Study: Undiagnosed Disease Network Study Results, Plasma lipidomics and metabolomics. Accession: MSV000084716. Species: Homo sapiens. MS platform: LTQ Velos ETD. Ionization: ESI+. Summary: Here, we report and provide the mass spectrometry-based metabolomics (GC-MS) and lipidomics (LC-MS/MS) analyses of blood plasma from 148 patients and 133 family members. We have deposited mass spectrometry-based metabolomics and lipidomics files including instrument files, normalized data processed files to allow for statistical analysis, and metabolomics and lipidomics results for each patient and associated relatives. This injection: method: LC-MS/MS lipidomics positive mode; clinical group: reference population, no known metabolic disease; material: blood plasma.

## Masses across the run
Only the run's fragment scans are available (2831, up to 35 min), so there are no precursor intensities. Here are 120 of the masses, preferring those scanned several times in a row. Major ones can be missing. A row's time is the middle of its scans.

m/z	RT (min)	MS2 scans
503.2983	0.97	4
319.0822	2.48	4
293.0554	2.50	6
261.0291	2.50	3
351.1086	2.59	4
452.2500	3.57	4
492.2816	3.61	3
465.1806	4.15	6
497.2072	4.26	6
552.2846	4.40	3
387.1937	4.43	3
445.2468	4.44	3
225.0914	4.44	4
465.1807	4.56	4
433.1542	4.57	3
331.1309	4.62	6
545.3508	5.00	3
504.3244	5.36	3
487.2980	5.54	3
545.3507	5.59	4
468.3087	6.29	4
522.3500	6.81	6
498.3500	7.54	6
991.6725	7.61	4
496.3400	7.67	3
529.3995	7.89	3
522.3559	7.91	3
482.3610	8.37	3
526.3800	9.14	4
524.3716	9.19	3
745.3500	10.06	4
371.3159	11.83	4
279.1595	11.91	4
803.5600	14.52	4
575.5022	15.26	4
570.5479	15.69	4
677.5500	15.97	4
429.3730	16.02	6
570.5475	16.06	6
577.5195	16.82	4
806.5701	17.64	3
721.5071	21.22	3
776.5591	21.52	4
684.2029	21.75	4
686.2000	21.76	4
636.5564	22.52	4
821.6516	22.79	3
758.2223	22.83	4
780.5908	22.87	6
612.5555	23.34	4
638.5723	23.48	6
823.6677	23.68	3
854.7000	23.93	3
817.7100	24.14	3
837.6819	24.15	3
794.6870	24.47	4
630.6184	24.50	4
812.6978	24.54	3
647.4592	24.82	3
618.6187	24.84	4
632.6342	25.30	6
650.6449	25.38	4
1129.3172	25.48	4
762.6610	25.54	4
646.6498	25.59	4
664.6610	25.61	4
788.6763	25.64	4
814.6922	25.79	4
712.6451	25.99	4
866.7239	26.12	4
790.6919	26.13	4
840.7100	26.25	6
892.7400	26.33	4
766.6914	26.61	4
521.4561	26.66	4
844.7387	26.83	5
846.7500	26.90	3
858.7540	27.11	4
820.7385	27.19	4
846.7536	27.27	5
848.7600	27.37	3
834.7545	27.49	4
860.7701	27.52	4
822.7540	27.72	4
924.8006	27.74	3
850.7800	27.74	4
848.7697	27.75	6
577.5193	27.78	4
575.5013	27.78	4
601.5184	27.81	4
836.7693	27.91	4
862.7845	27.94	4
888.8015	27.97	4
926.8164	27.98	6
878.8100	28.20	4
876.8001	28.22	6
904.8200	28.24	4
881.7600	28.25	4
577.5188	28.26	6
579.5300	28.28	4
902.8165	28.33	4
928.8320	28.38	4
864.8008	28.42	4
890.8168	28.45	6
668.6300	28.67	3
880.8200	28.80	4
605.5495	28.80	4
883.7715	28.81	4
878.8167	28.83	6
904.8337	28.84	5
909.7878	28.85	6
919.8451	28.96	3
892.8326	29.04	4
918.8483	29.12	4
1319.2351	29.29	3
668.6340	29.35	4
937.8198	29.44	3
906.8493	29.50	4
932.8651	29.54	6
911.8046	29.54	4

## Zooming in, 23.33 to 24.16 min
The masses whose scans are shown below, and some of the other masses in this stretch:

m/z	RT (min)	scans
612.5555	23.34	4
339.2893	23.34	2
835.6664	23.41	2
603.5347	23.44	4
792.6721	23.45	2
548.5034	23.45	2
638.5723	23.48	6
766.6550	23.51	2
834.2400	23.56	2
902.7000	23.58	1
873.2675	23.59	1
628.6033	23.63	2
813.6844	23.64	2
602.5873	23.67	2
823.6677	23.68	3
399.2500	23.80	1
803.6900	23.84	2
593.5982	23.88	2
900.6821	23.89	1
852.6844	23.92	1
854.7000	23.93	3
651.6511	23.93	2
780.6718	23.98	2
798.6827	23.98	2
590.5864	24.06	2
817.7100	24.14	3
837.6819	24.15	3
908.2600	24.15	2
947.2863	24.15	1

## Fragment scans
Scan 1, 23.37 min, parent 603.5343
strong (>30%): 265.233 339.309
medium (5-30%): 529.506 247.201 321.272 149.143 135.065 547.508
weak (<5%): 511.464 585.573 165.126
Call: Fragments: 547.508 C36H67O3+, 135.065 C5H11O4+. Ion formula probably C39H71O4+. Some main peaks are unassigned, so the spectrum may be mixed.

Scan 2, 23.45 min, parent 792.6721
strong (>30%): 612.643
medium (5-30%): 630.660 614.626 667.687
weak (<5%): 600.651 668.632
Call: Probably HexCer 42:2;O2, C48H91NO8, as [M+H-H2O]+. A better scan would help confirm this. Confidence 0.75.

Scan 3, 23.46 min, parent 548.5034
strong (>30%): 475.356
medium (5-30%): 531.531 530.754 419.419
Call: The ion is C35H66NO3+. A better scan would help confirm this. Some main peaks are unassigned, so the spectrum may be mixed.

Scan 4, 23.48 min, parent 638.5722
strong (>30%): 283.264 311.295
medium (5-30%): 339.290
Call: Fragments: 339.290 C21H39O3+, 311.295 C20H39O2+, 283.264 C18H35O2+. Ion C39H76NO5+, likely [M+NH4]+ of C39H72O5; structure open. Confidence 0.99.

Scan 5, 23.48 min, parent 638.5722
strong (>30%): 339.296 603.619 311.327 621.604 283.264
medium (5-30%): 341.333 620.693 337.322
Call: Ion formula probably C39H76NO5+. Some main peaks are unassigned, so the spectrum may be mixed.

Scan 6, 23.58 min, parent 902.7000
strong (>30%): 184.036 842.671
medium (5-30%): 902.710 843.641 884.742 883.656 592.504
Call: Probably PC O-46:7, C54H96NO7P, as [M+H]+. A better scan would help confirm this. Confidence 0.75.

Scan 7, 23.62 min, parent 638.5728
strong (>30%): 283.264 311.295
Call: Assigned ions: 311.295 C20H39O2+, 283.264 C18H35O2+. Ion formula probably C39H76NO5+. Confidence 0.69.

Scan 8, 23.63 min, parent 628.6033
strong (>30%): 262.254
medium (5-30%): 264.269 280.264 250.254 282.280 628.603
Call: Assigned product ions: 282.280 C18H36NO+, 280.264 C18H34NO+, 264.269 C18H34N+, 262.254 C18H32N+, 250.254 C17H32N+. The ion is C42H78NO2+. Confidence 1.00.

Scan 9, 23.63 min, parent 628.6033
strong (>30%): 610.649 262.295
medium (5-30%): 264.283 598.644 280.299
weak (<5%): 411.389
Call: The ion is C42H78NO2+. A better scan would help confirm this. Some main peaks are unassigned, so the spectrum may be mixed.

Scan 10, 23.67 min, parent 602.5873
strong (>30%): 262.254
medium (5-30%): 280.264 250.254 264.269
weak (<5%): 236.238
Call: Assigned product ions: 280.264 C18H34NO+, 262.254 C18H32N+. The ion is C40H76NO2+. Confidence 1.00. Class: Fatty Acyls.

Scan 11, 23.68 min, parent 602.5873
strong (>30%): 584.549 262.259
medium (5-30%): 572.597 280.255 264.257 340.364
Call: The ion is C40H76NO2+. A better scan would help confirm this. Some main peaks are unassigned, so the spectrum may be mixed.

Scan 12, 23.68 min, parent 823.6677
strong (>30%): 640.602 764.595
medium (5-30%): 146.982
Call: Peaks explained: 764.595 C43H84NNaO6P+, 146.982 C2H5NaO4P+. Ion C46H93N2NaO6P+, likely [M+Na]+ of C46H93N2O6P; structure open. Confidence 0.92. Class: Sphingolipids.

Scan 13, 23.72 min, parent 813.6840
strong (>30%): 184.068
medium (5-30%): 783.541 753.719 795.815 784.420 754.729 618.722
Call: The ion is C47H94N2O6P+. A better scan would help confirm this.

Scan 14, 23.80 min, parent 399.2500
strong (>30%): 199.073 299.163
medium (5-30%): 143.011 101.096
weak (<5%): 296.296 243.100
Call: Peaks explained: 299.163 C12H28O6P+, 199.073 C6H16O5P+, 143.011 C2H8O5P+. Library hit: Tri(butoxyethyl)phosphate; C18H39O7P; [M+H]+; CCCCOCCOP(=O)(OCCOCCCC)OCCOCCCC.

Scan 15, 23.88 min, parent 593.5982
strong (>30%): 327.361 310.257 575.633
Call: Ion formula probably C38H77N2O2+. A better scan would help confirm this. Some main peaks are unassigned, so the spectrum may be mixed.

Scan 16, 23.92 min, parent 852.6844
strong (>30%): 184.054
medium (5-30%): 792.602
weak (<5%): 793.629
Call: Ion formula probably C50H95NO7P+. A better scan would help confirm this.

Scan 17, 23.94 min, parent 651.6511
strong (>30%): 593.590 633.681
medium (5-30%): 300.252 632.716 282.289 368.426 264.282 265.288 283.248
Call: Reads as inorganic or metal-containing ion. A better scan would help confirm this. Confidence 0.78.

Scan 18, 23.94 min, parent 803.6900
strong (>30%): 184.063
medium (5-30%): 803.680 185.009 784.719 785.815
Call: Ion formula probably C46H94N2O6P+. What was isolated is the M+2 isotope of that ion.

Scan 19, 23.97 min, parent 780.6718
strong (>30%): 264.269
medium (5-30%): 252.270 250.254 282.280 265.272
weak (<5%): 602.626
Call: Peaks explained: 264.269 C18H34N+, 252.270 C17H34N+, 250.254 C17H32N+. Ion C47H90NO7+, likely [M+H-H2O]+ of C47H91NO8; structure open. Confidence 0.99. Class: Sphingolipids.

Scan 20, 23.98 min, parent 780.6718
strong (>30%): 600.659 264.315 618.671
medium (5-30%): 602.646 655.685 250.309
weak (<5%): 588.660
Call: Ion C47H90NO7+, likely [M+H-H2O]+ of C47H91NO8; structure open. Confidence 0.92. Class: Sphingolipids. A better scan would help confirm this.

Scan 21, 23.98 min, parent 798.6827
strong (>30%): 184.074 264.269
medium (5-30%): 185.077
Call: Level 3: HexCer 18:1;O2/23:0 | C47H91NO8 | [M+H]+.

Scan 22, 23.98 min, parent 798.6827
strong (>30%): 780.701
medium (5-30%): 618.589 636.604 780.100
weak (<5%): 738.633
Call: The ion is C47H92NO8+. A better scan would help confirm this. Some main peaks are unassigned, so the spectrum may be mixed.

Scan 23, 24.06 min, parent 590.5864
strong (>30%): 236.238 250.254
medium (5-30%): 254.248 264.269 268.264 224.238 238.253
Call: Fragments: 268.264 C17H34NO+, 264.269 C18H34N+, 254.248 C16H32NO+, 250.254 C17H32N+, 236.238 C16H30N+, 224.238 C15H30N+. The ion is C39H76NO2+. Confidence 0.99. Class: Sphingolipids.

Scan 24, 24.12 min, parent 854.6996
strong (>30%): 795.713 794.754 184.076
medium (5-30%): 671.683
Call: Ion formula probably C50H97NO7P+.

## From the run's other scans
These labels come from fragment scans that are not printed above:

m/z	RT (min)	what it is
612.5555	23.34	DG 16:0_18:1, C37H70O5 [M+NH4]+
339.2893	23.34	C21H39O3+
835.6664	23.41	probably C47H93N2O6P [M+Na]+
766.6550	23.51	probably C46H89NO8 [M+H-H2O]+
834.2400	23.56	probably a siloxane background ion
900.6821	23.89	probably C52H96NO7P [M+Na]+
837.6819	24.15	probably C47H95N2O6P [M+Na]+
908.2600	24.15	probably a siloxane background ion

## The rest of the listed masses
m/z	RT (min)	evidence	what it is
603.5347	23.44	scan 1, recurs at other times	tentatively C39H71O4+ (the spectrum may be mixed) (perhaps background, or a peak's tail)
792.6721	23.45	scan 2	likely HexCer 42:2;O2, C48H91NO8 [M+H-H2O]+
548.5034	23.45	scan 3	probably C35H66NO3+ (the spectrum may be mixed)
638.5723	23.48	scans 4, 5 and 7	probably C39H72O5 [M+NH4]+
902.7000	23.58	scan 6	likely PC O-46:7, C54H96NO7P [M+H]+
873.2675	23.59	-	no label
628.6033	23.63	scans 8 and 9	C42H78NO2+
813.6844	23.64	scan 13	probably C47H94N2O6P+
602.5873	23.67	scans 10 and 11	C40H76NO2+
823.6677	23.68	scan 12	probably C46H93N2O6P [M+Na]+
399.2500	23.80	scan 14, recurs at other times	putatively Tri(butoxyethyl)phosphate, C18H39O7P [M+H]+, usually a lab contaminant (perhaps background, or a peak's tail)
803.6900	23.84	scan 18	perhaps an isotope peak of C46H94N2O6P+
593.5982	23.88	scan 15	tentatively C38H77N2O2+ (the spectrum may be mixed)
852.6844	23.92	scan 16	tentatively C50H95NO7P+
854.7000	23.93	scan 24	tentatively C50H97NO7P+
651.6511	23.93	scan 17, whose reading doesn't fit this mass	no label
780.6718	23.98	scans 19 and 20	probably C47H91NO8 [M+H-H2O]+
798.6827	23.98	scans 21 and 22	HexCer 18:1;O2/23:0, C47H91NO8 [M+H]+
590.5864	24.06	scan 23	C39H76NO2+
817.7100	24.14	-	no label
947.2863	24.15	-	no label